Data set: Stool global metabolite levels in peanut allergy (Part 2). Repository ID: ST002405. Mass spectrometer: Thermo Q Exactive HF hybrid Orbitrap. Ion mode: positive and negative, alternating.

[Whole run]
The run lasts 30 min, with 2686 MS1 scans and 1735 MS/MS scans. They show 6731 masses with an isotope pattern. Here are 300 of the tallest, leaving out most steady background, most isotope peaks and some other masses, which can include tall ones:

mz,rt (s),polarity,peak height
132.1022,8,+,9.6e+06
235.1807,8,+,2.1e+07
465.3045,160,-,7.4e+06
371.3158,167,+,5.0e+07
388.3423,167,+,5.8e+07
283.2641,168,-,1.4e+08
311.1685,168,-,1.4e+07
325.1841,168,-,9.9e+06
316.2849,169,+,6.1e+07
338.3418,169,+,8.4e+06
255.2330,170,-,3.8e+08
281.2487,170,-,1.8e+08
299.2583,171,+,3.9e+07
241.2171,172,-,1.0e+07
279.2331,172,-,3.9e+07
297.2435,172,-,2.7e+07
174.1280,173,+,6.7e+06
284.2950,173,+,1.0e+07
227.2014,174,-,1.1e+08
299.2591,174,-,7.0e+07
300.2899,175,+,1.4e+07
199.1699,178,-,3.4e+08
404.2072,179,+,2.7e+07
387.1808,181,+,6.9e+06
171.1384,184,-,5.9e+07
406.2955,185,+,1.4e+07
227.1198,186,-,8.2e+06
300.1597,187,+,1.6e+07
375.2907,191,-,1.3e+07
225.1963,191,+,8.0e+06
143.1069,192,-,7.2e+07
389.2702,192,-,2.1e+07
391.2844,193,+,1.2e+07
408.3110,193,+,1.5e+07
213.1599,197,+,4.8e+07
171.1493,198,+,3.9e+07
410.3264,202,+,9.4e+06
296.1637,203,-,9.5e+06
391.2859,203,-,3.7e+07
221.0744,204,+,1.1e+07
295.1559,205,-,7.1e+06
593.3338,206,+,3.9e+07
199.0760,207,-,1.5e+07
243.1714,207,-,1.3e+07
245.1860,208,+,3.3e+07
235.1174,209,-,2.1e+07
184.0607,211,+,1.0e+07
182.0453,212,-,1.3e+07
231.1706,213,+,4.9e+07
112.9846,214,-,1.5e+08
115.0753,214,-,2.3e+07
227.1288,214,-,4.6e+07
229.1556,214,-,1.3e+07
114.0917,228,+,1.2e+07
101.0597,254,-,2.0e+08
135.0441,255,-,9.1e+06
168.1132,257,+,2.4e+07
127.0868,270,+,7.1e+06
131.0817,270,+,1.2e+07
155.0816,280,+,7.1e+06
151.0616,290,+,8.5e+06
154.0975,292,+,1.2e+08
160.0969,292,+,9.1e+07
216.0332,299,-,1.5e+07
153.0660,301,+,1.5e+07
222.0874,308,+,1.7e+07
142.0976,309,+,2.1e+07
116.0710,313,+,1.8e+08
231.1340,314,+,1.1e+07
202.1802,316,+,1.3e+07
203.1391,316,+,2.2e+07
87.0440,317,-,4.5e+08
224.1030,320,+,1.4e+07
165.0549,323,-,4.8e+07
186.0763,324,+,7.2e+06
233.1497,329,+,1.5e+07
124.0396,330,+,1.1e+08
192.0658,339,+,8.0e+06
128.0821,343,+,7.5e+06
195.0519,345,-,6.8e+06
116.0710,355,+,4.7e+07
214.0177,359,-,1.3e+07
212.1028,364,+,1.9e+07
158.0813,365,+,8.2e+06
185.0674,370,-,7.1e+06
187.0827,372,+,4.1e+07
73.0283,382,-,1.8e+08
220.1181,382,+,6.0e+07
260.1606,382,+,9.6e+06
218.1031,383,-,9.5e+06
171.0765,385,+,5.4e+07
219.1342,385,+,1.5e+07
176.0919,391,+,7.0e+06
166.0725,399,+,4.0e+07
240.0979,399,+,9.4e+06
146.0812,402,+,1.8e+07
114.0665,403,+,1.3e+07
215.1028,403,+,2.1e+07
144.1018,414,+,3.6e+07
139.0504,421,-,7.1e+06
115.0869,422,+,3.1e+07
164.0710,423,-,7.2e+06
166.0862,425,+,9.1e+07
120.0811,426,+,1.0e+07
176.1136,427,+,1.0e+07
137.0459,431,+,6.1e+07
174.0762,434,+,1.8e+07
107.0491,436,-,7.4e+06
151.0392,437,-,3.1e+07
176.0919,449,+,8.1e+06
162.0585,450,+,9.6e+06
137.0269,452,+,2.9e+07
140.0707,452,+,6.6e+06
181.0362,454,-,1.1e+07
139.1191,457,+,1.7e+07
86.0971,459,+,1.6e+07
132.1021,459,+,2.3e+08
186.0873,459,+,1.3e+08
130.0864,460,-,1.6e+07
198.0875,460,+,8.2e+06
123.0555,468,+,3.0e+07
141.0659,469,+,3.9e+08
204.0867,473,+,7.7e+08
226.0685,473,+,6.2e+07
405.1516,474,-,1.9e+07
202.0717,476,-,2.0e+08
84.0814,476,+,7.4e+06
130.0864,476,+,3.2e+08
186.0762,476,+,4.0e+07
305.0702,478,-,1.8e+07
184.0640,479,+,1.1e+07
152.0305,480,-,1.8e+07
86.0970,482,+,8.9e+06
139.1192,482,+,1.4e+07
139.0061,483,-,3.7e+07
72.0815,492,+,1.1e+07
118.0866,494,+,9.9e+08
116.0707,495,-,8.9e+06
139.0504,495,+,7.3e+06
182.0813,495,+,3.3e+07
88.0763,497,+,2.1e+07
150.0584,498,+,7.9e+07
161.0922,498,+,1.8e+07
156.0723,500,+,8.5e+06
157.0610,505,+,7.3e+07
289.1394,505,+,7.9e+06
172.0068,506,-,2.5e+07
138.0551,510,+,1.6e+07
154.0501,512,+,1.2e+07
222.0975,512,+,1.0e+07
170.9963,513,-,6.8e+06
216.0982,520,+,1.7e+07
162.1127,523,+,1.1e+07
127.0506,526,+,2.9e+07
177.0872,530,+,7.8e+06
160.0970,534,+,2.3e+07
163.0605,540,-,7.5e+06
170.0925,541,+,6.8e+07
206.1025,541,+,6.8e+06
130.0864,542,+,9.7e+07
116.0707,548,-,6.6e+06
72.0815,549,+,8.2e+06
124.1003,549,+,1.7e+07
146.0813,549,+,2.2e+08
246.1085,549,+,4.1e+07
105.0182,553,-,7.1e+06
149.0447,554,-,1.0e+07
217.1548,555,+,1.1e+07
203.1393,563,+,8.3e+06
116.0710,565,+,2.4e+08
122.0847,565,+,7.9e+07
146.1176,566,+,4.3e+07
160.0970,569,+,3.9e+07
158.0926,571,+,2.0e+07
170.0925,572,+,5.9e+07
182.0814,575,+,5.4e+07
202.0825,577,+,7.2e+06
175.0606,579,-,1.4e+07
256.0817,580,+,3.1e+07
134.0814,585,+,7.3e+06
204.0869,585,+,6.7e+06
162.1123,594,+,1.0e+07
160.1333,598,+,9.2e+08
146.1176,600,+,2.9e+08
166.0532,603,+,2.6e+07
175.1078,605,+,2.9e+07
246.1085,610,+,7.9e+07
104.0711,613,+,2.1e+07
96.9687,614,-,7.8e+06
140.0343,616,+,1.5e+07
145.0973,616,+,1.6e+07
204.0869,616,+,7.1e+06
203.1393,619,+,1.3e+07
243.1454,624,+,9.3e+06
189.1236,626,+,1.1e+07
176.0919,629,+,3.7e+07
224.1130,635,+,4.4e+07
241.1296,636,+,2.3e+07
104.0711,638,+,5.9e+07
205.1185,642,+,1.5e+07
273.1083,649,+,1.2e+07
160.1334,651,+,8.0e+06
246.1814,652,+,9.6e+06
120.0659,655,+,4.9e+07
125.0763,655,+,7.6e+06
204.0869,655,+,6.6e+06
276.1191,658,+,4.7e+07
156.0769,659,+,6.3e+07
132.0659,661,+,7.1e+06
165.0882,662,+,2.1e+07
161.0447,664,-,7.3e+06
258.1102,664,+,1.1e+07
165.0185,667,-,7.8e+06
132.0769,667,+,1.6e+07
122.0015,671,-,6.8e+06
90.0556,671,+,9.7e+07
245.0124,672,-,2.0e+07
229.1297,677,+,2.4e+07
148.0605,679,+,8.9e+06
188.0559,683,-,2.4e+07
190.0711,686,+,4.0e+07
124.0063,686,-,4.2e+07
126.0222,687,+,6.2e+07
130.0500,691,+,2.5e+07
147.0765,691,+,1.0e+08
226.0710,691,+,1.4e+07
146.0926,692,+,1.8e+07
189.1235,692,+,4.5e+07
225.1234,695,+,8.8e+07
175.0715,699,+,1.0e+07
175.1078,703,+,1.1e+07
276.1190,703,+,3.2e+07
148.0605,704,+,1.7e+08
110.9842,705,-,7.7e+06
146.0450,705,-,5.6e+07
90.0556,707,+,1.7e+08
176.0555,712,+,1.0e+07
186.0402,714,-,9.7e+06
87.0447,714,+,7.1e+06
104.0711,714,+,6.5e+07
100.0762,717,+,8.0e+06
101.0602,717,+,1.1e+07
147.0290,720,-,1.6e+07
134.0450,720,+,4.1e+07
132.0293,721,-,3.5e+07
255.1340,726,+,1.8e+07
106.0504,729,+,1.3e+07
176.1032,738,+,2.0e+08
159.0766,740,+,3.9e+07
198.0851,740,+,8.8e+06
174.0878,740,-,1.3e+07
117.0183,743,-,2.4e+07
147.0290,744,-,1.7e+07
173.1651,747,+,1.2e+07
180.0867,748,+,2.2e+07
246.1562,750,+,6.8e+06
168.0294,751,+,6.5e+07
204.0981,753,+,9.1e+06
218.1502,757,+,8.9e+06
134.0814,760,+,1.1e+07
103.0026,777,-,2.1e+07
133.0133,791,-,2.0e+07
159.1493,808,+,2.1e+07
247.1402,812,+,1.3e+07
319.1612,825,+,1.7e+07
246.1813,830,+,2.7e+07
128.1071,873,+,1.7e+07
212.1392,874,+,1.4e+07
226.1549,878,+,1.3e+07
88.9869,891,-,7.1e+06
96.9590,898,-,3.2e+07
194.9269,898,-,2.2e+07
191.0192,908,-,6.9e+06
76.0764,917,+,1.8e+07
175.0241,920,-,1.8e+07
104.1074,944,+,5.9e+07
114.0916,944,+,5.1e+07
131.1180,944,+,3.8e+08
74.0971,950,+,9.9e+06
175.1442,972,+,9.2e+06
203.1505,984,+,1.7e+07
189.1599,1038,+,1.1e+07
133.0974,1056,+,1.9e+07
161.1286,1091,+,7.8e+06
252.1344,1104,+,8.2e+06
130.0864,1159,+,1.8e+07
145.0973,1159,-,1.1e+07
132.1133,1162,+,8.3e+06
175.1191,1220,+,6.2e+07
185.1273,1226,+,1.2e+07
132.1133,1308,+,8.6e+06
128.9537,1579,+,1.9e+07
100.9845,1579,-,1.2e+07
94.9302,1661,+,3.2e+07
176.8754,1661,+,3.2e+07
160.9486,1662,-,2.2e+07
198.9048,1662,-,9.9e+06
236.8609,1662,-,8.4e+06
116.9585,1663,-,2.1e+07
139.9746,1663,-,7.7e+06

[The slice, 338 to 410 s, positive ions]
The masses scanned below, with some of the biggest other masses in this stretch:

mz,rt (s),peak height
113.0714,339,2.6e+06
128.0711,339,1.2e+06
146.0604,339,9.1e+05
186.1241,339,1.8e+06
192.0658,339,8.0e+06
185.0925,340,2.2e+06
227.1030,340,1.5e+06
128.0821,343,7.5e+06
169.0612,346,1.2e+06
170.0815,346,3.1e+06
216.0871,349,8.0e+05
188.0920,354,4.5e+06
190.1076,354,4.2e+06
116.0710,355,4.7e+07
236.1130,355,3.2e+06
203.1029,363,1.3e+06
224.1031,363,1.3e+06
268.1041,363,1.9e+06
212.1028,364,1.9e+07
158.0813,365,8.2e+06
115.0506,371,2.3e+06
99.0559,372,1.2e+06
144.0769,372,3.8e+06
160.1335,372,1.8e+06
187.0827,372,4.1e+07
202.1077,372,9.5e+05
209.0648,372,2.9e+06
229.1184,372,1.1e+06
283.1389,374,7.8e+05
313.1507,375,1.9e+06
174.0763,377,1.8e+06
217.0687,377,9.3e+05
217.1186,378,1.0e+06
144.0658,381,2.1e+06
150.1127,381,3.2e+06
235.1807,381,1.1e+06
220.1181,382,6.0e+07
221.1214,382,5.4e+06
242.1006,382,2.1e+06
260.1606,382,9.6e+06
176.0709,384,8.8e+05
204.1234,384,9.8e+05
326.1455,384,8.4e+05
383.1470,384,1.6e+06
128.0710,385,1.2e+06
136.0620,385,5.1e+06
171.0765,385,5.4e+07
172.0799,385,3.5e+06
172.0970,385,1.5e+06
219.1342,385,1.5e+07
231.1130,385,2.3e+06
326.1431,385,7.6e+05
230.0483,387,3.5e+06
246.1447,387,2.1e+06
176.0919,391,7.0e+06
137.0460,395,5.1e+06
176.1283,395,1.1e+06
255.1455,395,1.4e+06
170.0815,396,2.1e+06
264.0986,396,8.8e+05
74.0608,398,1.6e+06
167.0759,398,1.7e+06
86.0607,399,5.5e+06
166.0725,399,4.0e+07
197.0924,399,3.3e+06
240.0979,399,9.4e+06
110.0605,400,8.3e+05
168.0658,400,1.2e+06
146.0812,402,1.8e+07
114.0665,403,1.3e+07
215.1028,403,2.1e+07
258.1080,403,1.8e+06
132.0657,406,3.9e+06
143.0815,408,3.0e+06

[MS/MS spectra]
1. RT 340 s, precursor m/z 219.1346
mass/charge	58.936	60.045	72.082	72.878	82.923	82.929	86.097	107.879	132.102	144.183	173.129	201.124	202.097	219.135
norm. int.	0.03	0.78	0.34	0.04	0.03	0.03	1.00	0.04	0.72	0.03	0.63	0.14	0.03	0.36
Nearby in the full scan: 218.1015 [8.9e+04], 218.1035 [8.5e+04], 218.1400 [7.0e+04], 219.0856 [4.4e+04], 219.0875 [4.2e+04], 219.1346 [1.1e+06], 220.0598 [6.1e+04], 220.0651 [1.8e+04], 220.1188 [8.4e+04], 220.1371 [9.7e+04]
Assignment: Neutral formula C9H18N2O4 ([M+H]+); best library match Serylleucine, SMILES C(=O)(NC(CC(C)C)C(=O)O)C(N)CO. Alternative with the same formula: Ser-Ile (CCC(C)C(NC(=O)C(N)CO)C(=O)O).
Annotated peaks:
- 219.135 precursor
- 201.124 C9H17N2O3+ (loss of H2O)
- 173.129 C8H17N2O2+ (loss of CH2O2)
- 132.102 C6H14NO2+ (loss of C3H5NO2)
- 86.097 C5H12N+ (loss of C4H7NO4)
- 72.082 C4H10N+ (loss of C5H9NO4)
- 60.045 C2H6NO+ (loss of C7H13NO3)

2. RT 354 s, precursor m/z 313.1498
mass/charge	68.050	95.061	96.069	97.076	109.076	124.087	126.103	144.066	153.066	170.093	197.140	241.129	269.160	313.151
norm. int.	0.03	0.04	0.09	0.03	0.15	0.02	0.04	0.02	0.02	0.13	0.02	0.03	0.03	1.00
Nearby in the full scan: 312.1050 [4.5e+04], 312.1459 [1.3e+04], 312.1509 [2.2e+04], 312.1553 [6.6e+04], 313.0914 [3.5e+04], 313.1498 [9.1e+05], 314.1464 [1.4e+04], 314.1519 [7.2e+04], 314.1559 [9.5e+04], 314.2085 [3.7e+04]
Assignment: Ion C13H21N4O5+, likely [M+H]+ of C13H20N4O5; structure open.
Candidates for C13H20N4O5 [M+H]+, with the chance of each:
- CC(O)C(=O)NCCC(=O)NC(Cc1cncn1C)C(=O)O (in silico) (0.08)
- CC(NCCC(=O)NC(Cc1cncn1C)C(=O)O)C(=O)O (0.03)
- something else (0.89)
Annotated peaks:
- 313.151 precursor
- 241.129 C10H17N4O3+ (loss of C3H4O2)
- 197.140 C9H17N4O+ (loss of C4H4O4)
- 170.093 C7H12N3O2+ (loss of C6H9NO3)
- 153.066 C7H9N2O2+ (loss of C6H12N2O3)
- 144.066 C6H10NO3+ (loss of C7H11N3O2)
- 126.103 C6H12N3+ (loss of C7H9NO5)
- 124.087 C6H10N3+ (loss of C7H11NO5)
- 109.076 C6H9N2+
- 97.076 C5H9N2+
- 95.061 C5H7N2+
- 68.050 C4H6N+

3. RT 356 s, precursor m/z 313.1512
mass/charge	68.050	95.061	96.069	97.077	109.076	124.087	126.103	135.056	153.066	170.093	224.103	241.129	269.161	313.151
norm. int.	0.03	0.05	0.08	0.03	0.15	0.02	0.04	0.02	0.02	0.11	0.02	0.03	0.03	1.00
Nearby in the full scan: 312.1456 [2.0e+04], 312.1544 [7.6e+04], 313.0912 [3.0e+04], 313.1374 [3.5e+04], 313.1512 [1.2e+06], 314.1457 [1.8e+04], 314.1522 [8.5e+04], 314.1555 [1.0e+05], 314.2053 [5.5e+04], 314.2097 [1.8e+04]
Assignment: Ion C13H21N4O5+, likely [M+H]+ of C13H20N4O5; structure open. Likely class: Peptidomimetics.
Candidates for C13H20N4O5 [M+H]+, with the chance of each:
- CC(O)C(=O)NCCC(=O)NC(Cc1cncn1C)C(=O)O (in silico) (0.08)
- CC(NCCC(=O)NC(Cc1cncn1C)C(=O)O)C(=O)O (0.03)
- something else (0.89)
Annotated peaks:
- 313.151 precursor
- 269.161 C12H21N4O3+ (loss of CO2)
- 241.129 C10H17N4O3+ (loss of C3H4O2)
- 224.103 C10H14N3O3+ (loss of C3H7NO2)
- 170.093 C7H12N3O2+ (loss of C6H9NO3)
- 153.066 C7H9N2O2+ (loss of C6H12N2O3)
- 135.056 C7H7N2O+ (loss of C6H14N2O4)
- 126.103 C6H12N3+ (loss of C7H9NO5)
- 124.087 C6H10N3+ (loss of C7H11NO5)
- 109.076 C6H9N2+
- 97.077 C5H9N2+
- 95.061 C5H7N2+
- 68.050 C4H6N+

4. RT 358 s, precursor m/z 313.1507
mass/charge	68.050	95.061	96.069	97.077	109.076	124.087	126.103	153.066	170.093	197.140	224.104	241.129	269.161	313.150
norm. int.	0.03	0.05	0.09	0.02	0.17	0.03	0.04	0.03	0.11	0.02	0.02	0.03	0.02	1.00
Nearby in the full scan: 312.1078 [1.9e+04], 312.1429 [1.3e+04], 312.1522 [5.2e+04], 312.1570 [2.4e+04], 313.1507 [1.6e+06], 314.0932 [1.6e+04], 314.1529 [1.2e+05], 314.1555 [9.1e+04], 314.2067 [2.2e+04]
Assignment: Ion C13H21N4O5+, likely [M+H]+ of C13H20N4O5; structure open. Likely class: Peptidomimetics.
Candidates for C13H20N4O5 [M+H]+, with the chance of each:
- CC(O)C(=O)NCCC(=O)NC(Cc1cncn1C)C(=O)O (in silico) (0.08)
- CC(NCCC(=O)NC(Cc1cncn1C)C(=O)O)C(=O)O (0.03)
- something else (0.89)
Annotated peaks:
- 313.150 precursor
- 269.161 C12H21N4O3+ (loss of CO2)
- 241.129 C10H17N4O3+ (loss of C3H4O2)
- 224.104 C10H14N3O3+ (loss of C3H7NO2)
- 197.140 C9H17N4O+ (loss of C4H4O4)
- 170.093 C7H12N3O2+ (loss of C6H9NO3)
- 153.066 C7H9N2O2+ (loss of C6H12N2O3)
- 126.103 C6H12N3+ (loss of C7H9NO5)
- 124.087 C6H10N3+ (loss of C7H11NO5)
- 109.076 C6H9N2+
- 97.077 C5H9N2+
- 95.061 C5H7N2+
- 68.050 C4H6N+

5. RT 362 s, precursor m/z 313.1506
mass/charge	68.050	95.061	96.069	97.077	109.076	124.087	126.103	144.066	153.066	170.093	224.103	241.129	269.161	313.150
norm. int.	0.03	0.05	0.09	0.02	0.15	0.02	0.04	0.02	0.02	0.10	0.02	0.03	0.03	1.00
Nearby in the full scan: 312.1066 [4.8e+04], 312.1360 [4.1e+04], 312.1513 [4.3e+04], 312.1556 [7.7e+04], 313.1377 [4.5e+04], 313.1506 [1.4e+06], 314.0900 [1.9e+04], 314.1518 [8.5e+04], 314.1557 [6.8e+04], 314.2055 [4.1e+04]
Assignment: Ion C13H21N4O5+, likely [M+H]+ of C13H20N4O5; structure open. Likely class: Peptidomimetics.
Candidates for C13H20N4O5 [M+H]+, with the chance of each:
- CC(O)C(=O)NCCC(=O)NC(Cc1cncn1C)C(=O)O (in silico) (0.08)
- CC(NCCC(=O)NC(Cc1cncn1C)C(=O)O)C(=O)O (0.03)
- something else (0.89)
Annotated peaks:
- 313.150 precursor
- 269.161 C12H21N4O3+ (loss of CO2)
- 241.129 C10H17N4O3+ (loss of C3H4O2)
- 224.103 C10H14N3O3+ (loss of C3H7NO2)
- 170.093 C7H12N3O2+ (loss of C6H9NO3)
- 153.066 C7H9N2O2+ (loss of C6H12N2O3)
- 144.066 C6H10NO3+ (loss of C7H11N3O2)
- 126.103 C6H12N3+ (loss of C7H9NO5)
- 124.087 C6H10N3+ (loss of C7H11NO5)
- 109.076 C6H9N2+
- 97.077 C5H9N2+
- 95.061 C5H7N2+
- 68.050 C4H6N+

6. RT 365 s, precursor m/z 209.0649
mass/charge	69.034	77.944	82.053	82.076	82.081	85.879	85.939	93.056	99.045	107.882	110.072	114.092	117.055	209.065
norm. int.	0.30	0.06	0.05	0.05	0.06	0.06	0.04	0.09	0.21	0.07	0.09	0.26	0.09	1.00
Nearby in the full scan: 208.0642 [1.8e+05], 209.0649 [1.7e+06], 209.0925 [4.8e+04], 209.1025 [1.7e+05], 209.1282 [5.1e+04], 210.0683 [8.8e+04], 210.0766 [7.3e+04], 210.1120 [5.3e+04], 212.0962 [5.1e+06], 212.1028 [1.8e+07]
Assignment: By mass alone: 117.055 C5H9O3+, 99.045 C5H7O2+, 93.056 C3H9O3+, 69.034 C4H5O+.

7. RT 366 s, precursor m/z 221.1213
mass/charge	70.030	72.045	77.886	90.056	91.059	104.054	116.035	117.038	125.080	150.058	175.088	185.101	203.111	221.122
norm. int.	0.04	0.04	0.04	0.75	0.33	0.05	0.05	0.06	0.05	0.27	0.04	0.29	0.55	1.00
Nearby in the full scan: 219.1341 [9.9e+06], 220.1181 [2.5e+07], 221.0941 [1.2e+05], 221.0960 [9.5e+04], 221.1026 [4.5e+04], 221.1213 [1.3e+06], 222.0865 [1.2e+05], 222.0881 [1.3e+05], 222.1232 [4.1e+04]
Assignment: Composition C9H18NO5+; not identified further. The selected precursor is its M+1 isotope peak.

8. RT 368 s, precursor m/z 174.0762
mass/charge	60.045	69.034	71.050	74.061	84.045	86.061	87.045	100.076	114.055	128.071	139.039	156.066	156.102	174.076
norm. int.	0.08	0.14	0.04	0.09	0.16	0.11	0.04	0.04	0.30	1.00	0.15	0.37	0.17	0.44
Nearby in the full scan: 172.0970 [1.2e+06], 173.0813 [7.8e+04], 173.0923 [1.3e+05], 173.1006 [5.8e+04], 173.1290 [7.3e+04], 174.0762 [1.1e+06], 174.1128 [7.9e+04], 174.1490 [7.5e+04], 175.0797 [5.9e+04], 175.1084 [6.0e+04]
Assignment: Composition C7H12NO4+; not identified further.
Annotated peaks:
- 174.076 precursor
- 156.066 C7H10NO3+ (loss of H2O)
- 139.039 C7H7O3+ (loss of H2O + NH3)
- 128.071 C6H10NO2+ (loss of CH2O2)
- 114.055 C5H8NO2+ (loss of C2H4O2)
- 86.061 C4H8NO+ (loss of C3H4O3)
- 84.045 C4H6NO+ (loss of C3H6O3)
- 74.061 C3H8NO+ (loss of C4H4O3)
- 69.034 C4H5O+ (loss of C3H7NO3)
- 60.045 C2H6NO+ (loss of C5H6O3)

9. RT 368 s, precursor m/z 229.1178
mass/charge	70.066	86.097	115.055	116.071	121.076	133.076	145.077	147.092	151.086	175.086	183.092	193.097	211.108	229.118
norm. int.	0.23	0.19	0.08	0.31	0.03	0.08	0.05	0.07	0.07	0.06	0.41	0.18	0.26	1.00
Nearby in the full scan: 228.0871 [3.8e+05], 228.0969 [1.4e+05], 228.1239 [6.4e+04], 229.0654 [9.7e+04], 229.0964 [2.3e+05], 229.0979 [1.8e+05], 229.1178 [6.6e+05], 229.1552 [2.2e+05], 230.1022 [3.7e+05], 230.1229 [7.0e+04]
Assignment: Tentative composition C10H17N2O4+. The spectrum may be mixed.
Annotated peaks:
- 229.118 precursor
- 211.108 C10H15N2O3+ (loss of H2O)
- 193.097 C10H13N2O2+ (loss of 2 H2O)
- 175.086 C10H11N2O+ (loss of 3 H2O)
- 151.086 C8H11N2O+ (loss of C2H6O3)
- 147.092 C9H11N2+
- 145.077 C9H9N2+
- 133.076 C8H9N2+
- 121.076 C7H9N2+ (loss of C3H8O4)
- 116.071 C5H10NO2+ (loss of C5H7NO2)
- 115.055 C9H7+
- 86.097 C5H12N+ (loss of C5H5NO4)
- 70.066 C4H8N+ (loss of C6H9NO4)

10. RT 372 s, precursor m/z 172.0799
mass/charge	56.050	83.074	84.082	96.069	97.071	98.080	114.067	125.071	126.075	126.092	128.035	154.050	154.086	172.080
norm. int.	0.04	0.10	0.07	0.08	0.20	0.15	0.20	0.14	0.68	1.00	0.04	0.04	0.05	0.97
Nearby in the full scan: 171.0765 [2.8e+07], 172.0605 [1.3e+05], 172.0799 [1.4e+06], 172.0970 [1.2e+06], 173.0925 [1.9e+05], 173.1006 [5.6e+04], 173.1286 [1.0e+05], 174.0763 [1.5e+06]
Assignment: Composition C7H11N2O3+; not identified further. The selected precursor is its M+1 isotope peak. The spectrum may be mixed.

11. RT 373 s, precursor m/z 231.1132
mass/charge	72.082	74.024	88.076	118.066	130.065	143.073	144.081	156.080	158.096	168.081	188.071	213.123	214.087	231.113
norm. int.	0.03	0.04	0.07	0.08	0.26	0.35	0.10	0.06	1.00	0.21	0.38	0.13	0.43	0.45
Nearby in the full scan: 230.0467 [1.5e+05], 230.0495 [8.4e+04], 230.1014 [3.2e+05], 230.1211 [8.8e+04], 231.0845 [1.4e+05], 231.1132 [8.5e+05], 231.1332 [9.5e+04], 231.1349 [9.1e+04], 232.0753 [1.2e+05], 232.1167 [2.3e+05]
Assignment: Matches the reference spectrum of Tetrahydroharman-3-carboxylic acid. Formula C13H14N2O2, ion [M+H]+, structure CC1NC(C(=O)O)Cc2c1[nH]c1ccccc21.
Annotated peaks:
- 231.113 precursor
- 214.087 C13H12NO2+ (loss of NH3)
- 188.071 C11H10NO2+ (loss of C2H5N)
- 168.081 C12H10N+ (loss of CH5NO2)
- 158.096 C11H12N+ (loss of C2H3NO2)
- 156.080 C11H10N+ (loss of C2H5NO2)
- 144.081 C10H10N+ (loss of C3H5NO2)
- 143.073 C10H9N+•
- 130.065 C9H8N+ indolylmethyl (quinolinium)
- 118.066 C8H8N+ (loss of C5H7NO2)
- 74.024 C2H4NO2+ (loss of C11H11N)

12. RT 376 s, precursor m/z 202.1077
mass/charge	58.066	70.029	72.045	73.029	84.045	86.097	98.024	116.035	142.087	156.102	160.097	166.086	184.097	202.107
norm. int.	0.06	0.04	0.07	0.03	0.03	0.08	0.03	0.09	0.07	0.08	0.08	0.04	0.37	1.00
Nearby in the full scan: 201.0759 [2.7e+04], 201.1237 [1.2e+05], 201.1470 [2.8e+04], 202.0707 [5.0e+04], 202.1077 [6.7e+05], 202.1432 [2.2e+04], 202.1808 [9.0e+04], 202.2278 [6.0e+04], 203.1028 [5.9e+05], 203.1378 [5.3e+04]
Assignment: Composition C9H16NO4+; not identified further.
Annotated peaks:
- 202.107 precursor
- 184.097 C9H14NO3+ (loss of H2O)
- 166.086 C9H12NO2+ (loss of 2 H2O)
- 160.097 C7H14NO3+ (loss of C2H2O)
- 156.102 C8H14NO2+ (loss of CH2O2)
- 142.087 C7H12NO2+ (loss of C2H4O2)
- 116.035 C4H6NO3+ (loss of C5H10O)
- 98.024 C4H4NO2+ (loss of C5H12O2)
- 86.097 C5H12N+ (loss of C4H4O4)
- 84.045 C4H6NO+ (loss of C5H10O3)
- 73.029 C3H5O2+ (loss of C6H11NO2)
- 72.045 C3H6NO+ (loss of C6H10O3)
- 70.029 C3H4NO+ (loss of C6H12O3)
- 58.066 C3H8N+ (loss of C6H8O4)

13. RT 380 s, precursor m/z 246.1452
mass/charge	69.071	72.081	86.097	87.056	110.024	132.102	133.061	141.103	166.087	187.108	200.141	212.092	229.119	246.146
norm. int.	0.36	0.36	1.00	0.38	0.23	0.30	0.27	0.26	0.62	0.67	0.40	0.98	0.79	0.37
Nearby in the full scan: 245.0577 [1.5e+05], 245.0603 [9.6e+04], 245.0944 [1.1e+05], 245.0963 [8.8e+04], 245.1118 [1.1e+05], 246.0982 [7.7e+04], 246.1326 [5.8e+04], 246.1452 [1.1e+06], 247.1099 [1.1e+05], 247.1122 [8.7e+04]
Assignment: Ion C10H20N3O4+, likely [M+H]+ of C10H19N3O4; structure open.
Annotated peaks:
- 246.146 precursor
- 229.119 C10H17N2O4+ (loss of NH3)
- 187.108 C8H15N2O3+ (loss of C2H5NO)
- 166.087 C9H12NO2+
- 141.103 C7H13N2O+ (loss of C3H7NO3)
- 133.061 C4H9N2O3+ (loss of C6H11NO)
- 132.102 C6H14NO2+ (loss of C4H6N2O2)
- 110.024 C5H4NO2+
- 87.056 C3H7N2O+ (loss of C7H13NO3)
- 86.097 C5H12N+ (loss of C5H8N2O4)
- 72.081 C4H10N+ (loss of C6H10N2O4)
- 69.071 C5H9+ (loss of C5H11N3O4)

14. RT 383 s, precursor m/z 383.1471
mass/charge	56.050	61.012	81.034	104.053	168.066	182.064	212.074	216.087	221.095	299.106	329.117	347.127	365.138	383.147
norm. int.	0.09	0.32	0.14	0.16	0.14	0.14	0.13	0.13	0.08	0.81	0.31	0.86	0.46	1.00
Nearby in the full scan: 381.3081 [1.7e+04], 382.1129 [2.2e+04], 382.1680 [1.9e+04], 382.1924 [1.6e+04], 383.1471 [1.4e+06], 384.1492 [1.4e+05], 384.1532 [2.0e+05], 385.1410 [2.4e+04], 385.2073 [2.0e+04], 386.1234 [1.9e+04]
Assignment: Tentative composition C14H27N2O8S+.
Candidates for C14H26N2O8S [M+H]+, with the chance of each:
- CSCCC(NCC(=O)C(O)C(O)C(O)CO)C(=O)NC(C)C(=O)O (in silico) (0.11)
- something else (0.89)
Annotated peaks:
- 383.147 precursor
- 365.138 C14H25N2O7S+ (loss of H2O)
- 347.127 C14H23N2O6S+ (loss of 2 H2O)
- 329.117 C14H21N2O5S+ (loss of 3 H2O)
- 299.106 C13H19N2O4S+
- 221.095 C8H17N2O3S+ (loss of C6H10O5)
- 216.087 C9H14NO5+ (loss of C5H13NO3S)
- 182.064 C9H12NOS+
- 168.066 C8H10NO3+
- 104.053 C4H10NS+
- 81.034 C5H5O+
- 61.012 C2H5S+
- 56.050 C3H6N+

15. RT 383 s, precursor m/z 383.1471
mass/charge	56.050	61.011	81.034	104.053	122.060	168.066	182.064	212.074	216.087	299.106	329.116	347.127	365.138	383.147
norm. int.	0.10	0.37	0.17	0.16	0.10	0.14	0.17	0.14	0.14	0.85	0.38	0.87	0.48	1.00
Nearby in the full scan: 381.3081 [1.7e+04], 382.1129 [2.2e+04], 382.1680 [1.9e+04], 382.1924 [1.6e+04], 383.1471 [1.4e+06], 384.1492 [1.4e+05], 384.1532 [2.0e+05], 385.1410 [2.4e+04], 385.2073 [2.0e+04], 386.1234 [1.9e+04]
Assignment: Ion C14H27N2O8S+, likely [M+H]+ of C14H26N2O8S; structure open.
Candidates for C14H26N2O8S [M+H]+, with the chance of each:
- CSCCC(NCC(=O)C(O)C(O)C(O)CO)C(=O)NC(C)C(=O)O (in silico) (0.09)
- CSCCC(NC(=O)C(C)NCC(=O)C(O)C(O)C(O)CO)C(=O)O (in silico) (0.03)
- something else (0.88)
Annotated peaks:
- 383.147 precursor
- 365.138 C14H25N2O7S+ (loss of H2O)
- 347.127 C14H23N2O6S+ (loss of 2 H2O)
- 329.116 C14H21N2O5S+ (loss of 3 H2O)
- 299.106 C13H19N2O4S+
- 216.087 C9H14NO5+ (loss of C5H13NO3S)
- 182.064 C9H12NOS+
- 168.066 C8H10NO3+
- 122.060 C7H8NO+
- 104.053 C4H10NS+
- 81.034 C5H5O+
- 61.011 C2H5S+
- 56.050 C3H6N+

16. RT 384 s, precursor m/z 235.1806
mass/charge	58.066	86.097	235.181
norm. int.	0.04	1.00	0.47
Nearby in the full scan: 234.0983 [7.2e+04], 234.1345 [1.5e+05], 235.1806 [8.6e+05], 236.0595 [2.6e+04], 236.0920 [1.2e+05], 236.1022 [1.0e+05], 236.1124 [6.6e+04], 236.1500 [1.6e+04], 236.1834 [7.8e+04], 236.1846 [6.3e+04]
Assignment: Ion C14H23N2O+, likely [M+H]+ of C14H22N2O; structure open.
Annotated peaks:
- 235.181 precursor
- 86.097 C5H12N+ (loss of C9H11NO)

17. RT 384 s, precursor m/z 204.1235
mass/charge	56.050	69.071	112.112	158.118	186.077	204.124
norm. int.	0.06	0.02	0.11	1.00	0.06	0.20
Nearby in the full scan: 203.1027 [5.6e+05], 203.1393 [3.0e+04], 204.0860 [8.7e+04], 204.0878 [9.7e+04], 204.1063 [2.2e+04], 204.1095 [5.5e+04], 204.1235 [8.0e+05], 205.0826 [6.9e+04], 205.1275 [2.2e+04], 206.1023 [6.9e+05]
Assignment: Composition C9H18NO4+; not identified further. This scan alone may not settle the call.
Annotated peaks:
- 204.124 precursor
- 158.118 C8H16NO2+ (loss of CH2O2)
- 112.112 C7H14N+ (loss of C2H4O4)
- 56.050 C3H6N+ (loss of C6H12O4)

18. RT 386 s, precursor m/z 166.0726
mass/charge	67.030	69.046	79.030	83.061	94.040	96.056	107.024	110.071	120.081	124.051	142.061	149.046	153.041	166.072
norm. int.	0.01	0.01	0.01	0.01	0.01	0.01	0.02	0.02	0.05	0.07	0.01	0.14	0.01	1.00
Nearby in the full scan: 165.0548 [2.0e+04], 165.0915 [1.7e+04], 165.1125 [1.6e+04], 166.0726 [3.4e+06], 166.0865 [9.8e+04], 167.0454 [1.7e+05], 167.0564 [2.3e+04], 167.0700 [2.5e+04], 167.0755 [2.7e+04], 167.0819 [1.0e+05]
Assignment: [M+H]+ of C6H7N5O; best candidate, uncertain: 7-MeG, Cn1cnc2nc(N)nc(O)c21.
Candidates for C6H7N5O [M+H]+, with the chance of each:
- 7-MeG, Cn1cnc2nc(N)nc(O)c21 (0.63)
- 9-Methylguanine, Cn1cnc2c(O)nc(N)nc21 (0.04)
- 6-amino-4,7-dihydro-3H-imidazo[4,5-e][1,3]diazepin-8-one, NC1=NCc2[nH]cnc2C(=O)N1 (0.04)
- something else (0.29)
Annotated peaks:
- 166.072 precursor
- 149.046 C6H5N4O+ (loss of NH3)
- 124.051 C5H6N3O+ (loss of CH2N2)
- 110.071 C5H8N3+ (loss of CN2O)
- 107.024 C5H3N2O+ (loss of CH5N3)
- 96.056 C4H6N3+ (loss of C2H2N2O)
- 94.040 C4H4N3+ (loss of C2H4N2O)
- 83.061 C4H7N2+ (loss of C2HN3O)
- 69.046 C3H5N2+ (loss of C3H3N3O)
- 67.030 C3H3N2+ (loss of C3H5N3O)

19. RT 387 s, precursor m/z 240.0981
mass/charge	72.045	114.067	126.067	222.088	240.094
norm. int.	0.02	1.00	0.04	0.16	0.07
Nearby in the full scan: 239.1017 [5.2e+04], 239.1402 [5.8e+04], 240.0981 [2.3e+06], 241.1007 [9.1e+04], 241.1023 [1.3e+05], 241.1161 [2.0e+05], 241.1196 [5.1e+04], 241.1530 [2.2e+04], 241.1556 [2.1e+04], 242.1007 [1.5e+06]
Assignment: Formula only (level 4): C10H13N3O4, [M+H]+.
Annotated peaks:
- 222.088 C10H12N3O3+ (loss of H2O)
- 126.067 C5H8N3O+ (loss of C5H6O3)
- 114.067 C4H8N3O+ (loss of C6H6O3)

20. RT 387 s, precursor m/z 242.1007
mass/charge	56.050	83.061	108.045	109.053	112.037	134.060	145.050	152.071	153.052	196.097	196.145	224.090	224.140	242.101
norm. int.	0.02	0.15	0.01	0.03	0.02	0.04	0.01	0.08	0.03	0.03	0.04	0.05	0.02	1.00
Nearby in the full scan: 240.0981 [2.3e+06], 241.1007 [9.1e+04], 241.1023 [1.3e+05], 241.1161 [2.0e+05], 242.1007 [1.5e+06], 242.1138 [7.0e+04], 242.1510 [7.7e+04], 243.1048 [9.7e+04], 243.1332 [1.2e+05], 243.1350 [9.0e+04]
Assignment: Composition C9H17NNaO5+; not identified further. Likely class: Carboxylic acids and derivatives. This scan alone may not settle the call.
Annotated peaks:
- 242.101 precursor
- 224.090 C9H15NNaO4+ (loss of H2O)
- 153.052 C6H10NaO3+ (loss of C3H7NO2)
- 152.071 C8H10NO2+
- 145.050 C6H9O4+ (loss of C3H8NNaO)
- 134.060 C8H8NO+
- 112.037 C3H7NNaO2+ (loss of C6H10O3)
- 109.053 C6H7NO+•
- 108.045 C6H6NO+
- 56.050 C3H6N+ (loss of C6H11NaO5)

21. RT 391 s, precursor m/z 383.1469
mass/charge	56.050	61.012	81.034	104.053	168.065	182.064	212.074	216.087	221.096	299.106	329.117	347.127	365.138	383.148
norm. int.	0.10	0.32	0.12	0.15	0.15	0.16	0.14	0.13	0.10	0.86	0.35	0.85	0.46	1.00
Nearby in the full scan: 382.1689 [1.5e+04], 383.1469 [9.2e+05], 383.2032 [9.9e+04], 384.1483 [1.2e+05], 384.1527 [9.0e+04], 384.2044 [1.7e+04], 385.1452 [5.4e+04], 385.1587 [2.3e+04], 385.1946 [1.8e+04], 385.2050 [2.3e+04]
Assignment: Ion C14H27N2O8S+, likely [M+H]+ of C14H26N2O8S; structure open.
Candidates for C14H26N2O8S [M+H]+, with the chance of each:
- CSCCC(NCC(=O)C(O)C(O)C(O)CO)C(=O)NC(C)C(=O)O (in silico) (0.09)
- CSCCC(NC(=O)C(C)NCC(=O)C(O)C(O)C(O)CO)C(=O)O (in silico) (0.03)
- something else (0.88)
Annotated peaks:
- 383.148 precursor
- 365.138 C14H25N2O7S+ (loss of H2O)
- 347.127 C14H23N2O6S+ (loss of 2 H2O)
- 329.117 C14H21N2O5S+ (loss of 3 H2O)
- 299.106 C13H19N2O4S+
- 221.096 C8H17N2O3S+ (loss of C6H10O5)
- 216.087 C9H14NO5+ (loss of C5H13NO3S)
- 182.064 C9H12NOS+
- 168.065 C8H10NO3+
- 104.053 C4H10NS+
- 81.034 C5H5O+
- 61.012 C2H5S+
- 56.050 C3H6N+

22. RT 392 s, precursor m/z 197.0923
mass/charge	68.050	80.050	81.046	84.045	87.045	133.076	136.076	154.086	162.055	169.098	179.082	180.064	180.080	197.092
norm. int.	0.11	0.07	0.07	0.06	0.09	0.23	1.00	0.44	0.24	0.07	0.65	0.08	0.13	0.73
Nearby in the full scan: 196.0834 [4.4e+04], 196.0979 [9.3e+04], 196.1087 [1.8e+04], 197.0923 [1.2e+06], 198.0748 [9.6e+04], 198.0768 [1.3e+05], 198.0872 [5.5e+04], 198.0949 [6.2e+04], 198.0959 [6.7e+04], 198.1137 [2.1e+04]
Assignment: Composition C9H13N2O3+; not identified further.
Candidates for C9H12N2O3 [M+H]+, with the chance of each:
- 4-(1H-pyrrole-2-carbonylamino)butanoic acid, O=C(O)CCCNC(=O)c1ccc[nH]1 (0.18)
- something else (0.82)
Annotated peaks:
- 197.092 precursor
- 179.082 C9H11N2O2+ (loss of H2O)
- 169.098 C8H13N2O2+ (loss of CO)
- 162.055 C9H8NO2+ (loss of H2O + NH3)
- 154.086 C8H12NO2+ (loss of HNCO)
- 136.076 C8H10NO+ (loss of CH3NO2)
- 133.076 C8H9N2+ (loss of CH2O2 + H2O)
- 87.045 C4H7O2+ (loss of C5H6N2O)
- 84.045 C4H6NO+ (loss of C5H7NO2)
- 81.046 C4H5N2+ (loss of C5H8O3)
- 80.050 C5H6N+ (loss of C4H7NO3)
- 68.050 C4H6N+ (loss of C5H7NO3)

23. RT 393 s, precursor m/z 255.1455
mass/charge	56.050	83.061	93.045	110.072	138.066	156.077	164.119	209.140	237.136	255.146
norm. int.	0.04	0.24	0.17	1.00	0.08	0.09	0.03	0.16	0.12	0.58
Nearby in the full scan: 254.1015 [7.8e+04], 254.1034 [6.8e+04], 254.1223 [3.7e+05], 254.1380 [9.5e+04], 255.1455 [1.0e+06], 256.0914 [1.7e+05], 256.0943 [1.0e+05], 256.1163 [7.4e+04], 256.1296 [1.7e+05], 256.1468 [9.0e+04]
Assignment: [M+H]+ of C11H18N4O3. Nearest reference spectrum histidyl-dl-valine, CC(C)C(NC(=O)C(N)Cc1cnc[nH]1)C(=O)O; the fit is partial, so an isomer is as likely.
Annotated peaks:
- 255.146 precursor
- 237.136 C11H17N4O2+ (loss of H2O)
- 209.140 C10H17N4O+ (loss of CH2O2)
- 164.119 C9H14N3+ (loss of C2H5NO3)
- 156.077 C6H10N3O2+ (loss of C5H9NO)
- 138.066 C6H8N3O+ (loss of C5H11NO2)
- 110.072 C5H8N3+ (loss of C6H11NO3)
- 93.045 C5H5N2+ (loss of C6H14N2O3)
- 83.061 C4H7N2+ (loss of C7H12N2O3)

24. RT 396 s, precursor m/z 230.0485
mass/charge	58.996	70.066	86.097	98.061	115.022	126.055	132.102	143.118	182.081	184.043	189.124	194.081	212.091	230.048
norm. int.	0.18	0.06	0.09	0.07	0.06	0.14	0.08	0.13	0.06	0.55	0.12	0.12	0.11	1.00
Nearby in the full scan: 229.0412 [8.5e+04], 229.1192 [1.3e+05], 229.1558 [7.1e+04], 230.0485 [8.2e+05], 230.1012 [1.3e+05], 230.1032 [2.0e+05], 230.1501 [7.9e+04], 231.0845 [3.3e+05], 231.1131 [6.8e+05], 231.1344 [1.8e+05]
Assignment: Tentative composition C9H12NO4S+.
Annotated peaks:
- 230.048 precursor
- 184.043 C8H10NO2S+ (loss of CH2O2)
- 182.081 C9H12NO3+ (loss of OS)
- 126.055 C6H8NO2+ (loss of C3H4O2S)
- 115.022 C5H7OS+ (loss of C4H5NO3)
- 98.061 C5H8NO+ (loss of C4H4O3S)
- 70.066 C4H8N+ (loss of C5H4O4S)
- 58.996 C2H3S+ (loss of C7H9NO4)

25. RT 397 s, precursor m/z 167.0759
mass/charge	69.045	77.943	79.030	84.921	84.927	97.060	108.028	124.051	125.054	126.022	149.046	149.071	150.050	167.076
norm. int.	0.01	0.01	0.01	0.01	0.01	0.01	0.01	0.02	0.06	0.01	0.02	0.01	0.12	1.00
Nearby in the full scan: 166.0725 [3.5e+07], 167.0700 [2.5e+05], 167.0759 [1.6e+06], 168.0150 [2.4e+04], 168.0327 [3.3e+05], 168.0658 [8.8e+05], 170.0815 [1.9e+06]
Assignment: Composition C6H8N5O+; not identified further. The selected precursor is its M+1 isotope peak.

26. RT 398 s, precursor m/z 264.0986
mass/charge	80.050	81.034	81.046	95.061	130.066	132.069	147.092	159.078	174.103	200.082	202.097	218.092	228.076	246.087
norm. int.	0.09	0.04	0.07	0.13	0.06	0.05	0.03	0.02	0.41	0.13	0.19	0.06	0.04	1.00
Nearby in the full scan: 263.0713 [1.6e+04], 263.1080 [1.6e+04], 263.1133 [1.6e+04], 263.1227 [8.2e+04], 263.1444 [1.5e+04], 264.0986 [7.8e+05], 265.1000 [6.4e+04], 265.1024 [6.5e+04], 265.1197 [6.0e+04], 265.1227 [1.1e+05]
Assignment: Ion C12H14N3O4+, likely [M+H]+ of C12H13N3O4; structure open.
Candidates for C12H13N3O4 [M+H]+, with the chance of each:
- O=Cc1ccc(CO)n1C(Cc1cnc[nH]1)C(=O)O (in silico) (0.15)
- something else (0.85)
Annotated peaks:
- 246.087 C12H12N3O3+ (loss of H2O)
- 228.076 C12H10N3O2+ (loss of 2 H2O)
- 218.092 C11H12N3O2+ (loss of CH2O2)
- 202.097 C11H12N3O+ (loss of CH2O3)
- 200.082 C11H10N3O+ (loss of CH2O2 + H2O)
- 174.103 C10H12N3+ (loss of C2H2O4)
- 130.066 C9H8N+ (loss of C3H6N2O4)
- 95.061 C5H7N2+ (loss of C7H7NO4)
- 81.046 C4H5N2+ (loss of C8H9NO4)
- 80.050 C5H6N+ (loss of C7H8N2O4)

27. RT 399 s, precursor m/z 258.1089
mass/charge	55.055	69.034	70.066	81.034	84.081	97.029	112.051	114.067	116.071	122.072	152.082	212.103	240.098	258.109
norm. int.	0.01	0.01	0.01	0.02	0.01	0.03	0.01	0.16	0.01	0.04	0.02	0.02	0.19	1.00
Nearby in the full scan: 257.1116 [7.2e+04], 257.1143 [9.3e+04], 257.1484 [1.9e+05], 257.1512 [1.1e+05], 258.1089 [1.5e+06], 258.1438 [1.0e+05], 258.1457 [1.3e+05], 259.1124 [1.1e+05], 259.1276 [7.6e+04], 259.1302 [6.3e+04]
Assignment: Tentative composition C10H16N3O5+.
Annotated peaks:
- 258.109 precursor
- 240.098 C10H14N3O4+ (loss of H2O)
- 212.103 C9H14N3O3+ (loss of CH2O2)
- 152.082 C7H10N3O+ (loss of C3H6O4)
- 122.072 C6H8N3+ (loss of C4H8O5)
- 114.067 C4H8N3O+ (loss of C6H8O4)
- 112.051 C4H6N3O+ (loss of C6H10O4)
- 97.029 C5H5O2+ (loss of C5H11N3O3)
- 84.081 C5H10N+ (loss of C5H6N2O5)
- 81.034 C5H5O+ (loss of C5H11N3O4)
- 70.066 C4H8N+ (loss of C6H8N2O5)
- 55.055 C4H7+

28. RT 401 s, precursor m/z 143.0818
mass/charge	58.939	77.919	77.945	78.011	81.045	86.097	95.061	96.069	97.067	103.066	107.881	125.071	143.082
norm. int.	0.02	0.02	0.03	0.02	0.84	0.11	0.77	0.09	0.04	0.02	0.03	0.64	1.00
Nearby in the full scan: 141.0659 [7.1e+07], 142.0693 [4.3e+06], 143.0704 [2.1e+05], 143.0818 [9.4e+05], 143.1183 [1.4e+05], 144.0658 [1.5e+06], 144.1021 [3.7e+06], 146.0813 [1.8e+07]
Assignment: Ion C6H11N2O2+, likely [M+H]+ of C6H10N2O2; structure open.
Annotated peaks:
- 143.082 precursor
- 125.071 C6H9N2O+ (loss of H2O)
- 95.061 C5H7N2+ (loss of CH4O2)
- 81.045 C4H5N2+ (loss of C2H6O2)

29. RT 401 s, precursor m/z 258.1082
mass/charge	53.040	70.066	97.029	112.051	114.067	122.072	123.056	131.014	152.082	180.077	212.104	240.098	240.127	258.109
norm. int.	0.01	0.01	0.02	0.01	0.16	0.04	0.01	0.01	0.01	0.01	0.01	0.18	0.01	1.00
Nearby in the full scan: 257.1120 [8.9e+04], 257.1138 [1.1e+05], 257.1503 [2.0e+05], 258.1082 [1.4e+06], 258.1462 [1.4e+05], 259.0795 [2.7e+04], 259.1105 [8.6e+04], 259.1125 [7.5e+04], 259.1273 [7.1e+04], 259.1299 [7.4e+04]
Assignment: Tentative composition C10H16N3O5+.
Annotated peaks:
- 258.109 precursor
- 240.098 C10H14N3O4+ (loss of H2O)
- 212.104 C9H14N3O3+ (loss of CH2O2)
- 180.077 C8H10N3O2+ (loss of C2H6O3)
- 152.082 C7H10N3O+ (loss of C3H6O4)
- 123.056 C6H7N2O+ (loss of C4H9NO4)
- 122.072 C6H8N3+ (loss of C4H8O5)
- 114.067 C4H8N3O+ (loss of C6H8O4)
- 97.029 C5H5O2+ (loss of C5H11N3O3)

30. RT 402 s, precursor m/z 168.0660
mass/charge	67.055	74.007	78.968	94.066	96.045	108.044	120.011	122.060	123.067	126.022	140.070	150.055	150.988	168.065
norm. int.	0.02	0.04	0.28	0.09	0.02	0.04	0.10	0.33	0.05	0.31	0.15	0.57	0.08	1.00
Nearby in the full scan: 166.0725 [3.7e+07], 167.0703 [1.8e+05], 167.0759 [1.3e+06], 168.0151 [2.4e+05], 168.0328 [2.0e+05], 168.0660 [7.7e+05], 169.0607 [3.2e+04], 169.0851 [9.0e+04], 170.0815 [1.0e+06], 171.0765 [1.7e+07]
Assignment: Ion C8H10NO3+, likely [M+H]+ of C8H9NO3; structure open.
Candidates for C8H9NO3 [M+H]+, with the chance of each:
- 3-(5-hydroxy-2-pyridinyl)propanoic acid, O=C(O)CCc1ccc(O)cn1 (0.15)
- Pyridoxal, Cc1ncc(CO)c(C=O)c1O (0.04)
- something else (0.81)
Annotated peaks:
- 168.065 precursor
- 150.055 C8H8NO2+ (loss of H2O)
- 140.070 C7H10NO2+ (loss of CO)
- 122.060 C7H8NO+ (loss of CH2O2)
- 108.044 C6H6NO+ (loss of C2H4O2)
- 94.066 C6H8N+ (loss of C2H2O3)
- 67.055 C5H7+ (loss of C3H3NO3)

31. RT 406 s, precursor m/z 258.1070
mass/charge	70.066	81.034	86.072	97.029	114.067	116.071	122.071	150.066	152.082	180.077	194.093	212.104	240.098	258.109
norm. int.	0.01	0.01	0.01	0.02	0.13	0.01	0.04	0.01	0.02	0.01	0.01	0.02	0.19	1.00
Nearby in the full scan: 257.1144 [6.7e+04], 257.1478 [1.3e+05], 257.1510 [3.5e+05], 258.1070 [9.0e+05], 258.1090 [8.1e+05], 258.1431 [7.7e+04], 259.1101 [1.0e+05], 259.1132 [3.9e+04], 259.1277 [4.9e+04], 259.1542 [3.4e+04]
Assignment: Tentative composition C10H16N3O5+. The spectrum may be mixed.
Annotated peaks:
- 258.109 precursor
- 240.098 C10H14N3O4+ (loss of H2O)
- 212.104 C9H14N3O3+ (loss of CH2O2)
- 194.093 C9H12N3O2+ (loss of CH2O2 + H2O)
- 180.077 C8H10N3O2+ (loss of C2H6O3)
- 152.082 C7H10N3O+ (loss of C3H6O4)
- 122.071 C6H8N3+ (loss of C4H8O5)
- 114.067 C4H8N3O+ (loss of C6H8O4)
- 97.029 C5H5O2+ (loss of C5H11N3O3)
- 70.066 C4H8N+ (loss of C6H8N2O5)

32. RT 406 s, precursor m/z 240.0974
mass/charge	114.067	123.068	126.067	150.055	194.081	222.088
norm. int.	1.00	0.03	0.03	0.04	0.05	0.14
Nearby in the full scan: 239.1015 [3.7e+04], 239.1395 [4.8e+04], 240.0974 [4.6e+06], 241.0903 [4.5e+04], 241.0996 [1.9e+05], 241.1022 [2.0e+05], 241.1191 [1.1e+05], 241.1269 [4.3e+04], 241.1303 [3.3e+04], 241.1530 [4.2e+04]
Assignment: The ion is best explained as C10H14N3O4+.
Annotated peaks:
- 222.088 C10H12N3O3+ (loss of H2O)
- 114.067 C4H8N3O+ (loss of C6H6O3)

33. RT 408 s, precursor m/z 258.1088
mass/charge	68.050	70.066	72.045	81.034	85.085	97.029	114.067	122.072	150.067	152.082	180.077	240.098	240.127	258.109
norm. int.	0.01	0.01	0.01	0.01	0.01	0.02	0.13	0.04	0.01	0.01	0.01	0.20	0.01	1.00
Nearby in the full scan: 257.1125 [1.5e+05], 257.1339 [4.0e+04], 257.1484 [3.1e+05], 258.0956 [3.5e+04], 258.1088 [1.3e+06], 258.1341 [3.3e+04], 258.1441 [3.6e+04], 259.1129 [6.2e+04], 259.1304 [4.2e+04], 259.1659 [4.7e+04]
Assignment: Tentative composition C10H16N3O5+.
Annotated peaks:
- 258.109 precursor
- 240.098 C10H14N3O4+ (loss of H2O)
- 152.082 C7H10N3O+ (loss of C3H6O4)
- 150.067 C7H8N3O+ (loss of C3H8O4)
- 122.072 C6H8N3+ (loss of C4H8O5)
- 114.067 C4H8N3O+ (loss of C6H8O4)
- 97.029 C5H5O2+ (loss of C5H11N3O3)
- 81.034 C5H5O+ (loss of C5H11N3O4)

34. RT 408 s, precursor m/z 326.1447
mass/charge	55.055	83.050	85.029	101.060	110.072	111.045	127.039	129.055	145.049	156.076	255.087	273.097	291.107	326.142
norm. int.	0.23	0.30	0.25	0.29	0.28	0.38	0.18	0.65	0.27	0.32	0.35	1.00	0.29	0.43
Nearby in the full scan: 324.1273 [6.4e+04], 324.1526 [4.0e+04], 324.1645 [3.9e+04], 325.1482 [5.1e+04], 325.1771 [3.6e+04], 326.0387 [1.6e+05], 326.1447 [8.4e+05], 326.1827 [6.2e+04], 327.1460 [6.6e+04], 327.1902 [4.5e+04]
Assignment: Tentative composition C12H24NO9+.
Candidates for C12H20O9 [M+NH4]+, with the chance of each:
- OCC1OC(OC2C(O)C=COC2CO)C(O)C(O)C1O (0.21)
- something else (0.79)
Annotated peaks:
- 326.142 precursor
- 291.107 C12H19O8+ (loss of H2O + NH3)
- 273.097 C12H17O7+ (loss of 2 H2O + NH3)
- 255.087 C12H15O6+
- 145.049 C6H9O4+ (loss of C6H15NO5)
- 129.055 C6H9O3+ (loss of C6H15NO6)
- 127.039 C6H7O3+
- 111.045 C6H7O2+
- 101.060 C5H9O2+
- 85.029 C4H5O2+
- 83.050 C5H7O+
- 55.055 C4H7+

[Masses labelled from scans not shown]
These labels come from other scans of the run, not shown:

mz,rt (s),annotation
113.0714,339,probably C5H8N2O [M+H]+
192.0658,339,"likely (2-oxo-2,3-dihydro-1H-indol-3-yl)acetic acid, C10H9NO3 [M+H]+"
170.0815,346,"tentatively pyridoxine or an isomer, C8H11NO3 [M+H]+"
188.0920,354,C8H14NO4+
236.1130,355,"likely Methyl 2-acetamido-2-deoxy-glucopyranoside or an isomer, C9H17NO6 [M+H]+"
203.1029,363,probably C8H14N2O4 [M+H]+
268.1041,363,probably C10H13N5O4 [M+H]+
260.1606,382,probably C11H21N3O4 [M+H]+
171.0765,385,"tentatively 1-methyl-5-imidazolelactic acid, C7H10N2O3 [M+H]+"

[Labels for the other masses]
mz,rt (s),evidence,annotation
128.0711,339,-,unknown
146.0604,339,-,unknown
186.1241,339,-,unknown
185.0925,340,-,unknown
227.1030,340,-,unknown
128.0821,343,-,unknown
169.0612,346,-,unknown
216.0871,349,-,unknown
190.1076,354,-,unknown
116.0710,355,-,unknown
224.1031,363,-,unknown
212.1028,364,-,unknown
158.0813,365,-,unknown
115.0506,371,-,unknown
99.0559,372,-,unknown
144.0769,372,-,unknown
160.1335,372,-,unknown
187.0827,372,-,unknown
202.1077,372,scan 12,C9H16NO4+
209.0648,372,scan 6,unknown
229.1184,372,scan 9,tentatively C10H17N2O4+ (the spectrum may be mixed)
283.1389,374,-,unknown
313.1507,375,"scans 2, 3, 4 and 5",probably C13H20N4O5 [M+H]+
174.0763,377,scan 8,C7H12NO4+
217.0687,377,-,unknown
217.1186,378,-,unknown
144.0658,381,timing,probably an in-source fragment of the molecule that gives 313.1507 (C13H20N4O5)
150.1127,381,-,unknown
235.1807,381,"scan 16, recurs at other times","probably C14H22N2O [M+H]+ (perhaps background, or a peak's tail)"
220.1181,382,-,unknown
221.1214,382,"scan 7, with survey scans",probably an isotope peak of 220.1181
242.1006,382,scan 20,probably C9H17NNaO5+
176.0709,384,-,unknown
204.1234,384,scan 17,probably C9H18NO4+
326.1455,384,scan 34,tentatively C12H24NO9+
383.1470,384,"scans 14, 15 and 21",probably C14H26N2O8S [M+H]+
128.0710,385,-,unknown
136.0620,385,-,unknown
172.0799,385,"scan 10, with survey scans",probably an isotope peak of 171.0765
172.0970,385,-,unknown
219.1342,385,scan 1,"putatively Serylleucine or an isomer, C9H18N2O4 [M+H]+"
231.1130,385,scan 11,"putatively Tetrahydroharman-3-carboxylic acid, C13H14N2O2 [M+H]+"
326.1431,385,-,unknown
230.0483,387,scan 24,tentatively C9H12NO4S+
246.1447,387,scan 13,probably C10H19N3O4 [M+H]+
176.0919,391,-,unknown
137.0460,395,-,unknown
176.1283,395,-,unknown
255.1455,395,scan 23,"tentatively histidyl-dl-valine or an isomer, C11H18N4O3 [M+H]+"
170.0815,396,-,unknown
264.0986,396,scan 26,probably C12H13N3O4 [M+H]+
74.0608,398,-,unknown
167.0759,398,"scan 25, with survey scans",probably an isotope peak of 166.0725
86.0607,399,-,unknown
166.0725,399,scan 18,"tentatively 7-MeG, C6H7N5O [M+H]+"
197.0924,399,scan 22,C9H13N2O3+
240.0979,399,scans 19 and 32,probably C10H13N3O4 [M+H]+
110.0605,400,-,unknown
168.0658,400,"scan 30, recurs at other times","probably C8H9NO3 [M+H]+ (perhaps background, or a peak's tail)"
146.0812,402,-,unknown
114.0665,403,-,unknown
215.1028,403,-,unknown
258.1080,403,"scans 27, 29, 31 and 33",tentatively C10H16N3O5+
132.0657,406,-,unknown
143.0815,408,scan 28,probably C6H10N2O2 [M+H]+

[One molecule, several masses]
- At 375 s, 2 masses probably come from one molecule, C13H20N4O5: 313.1507 [M+H]+ and 144.0658 fragment.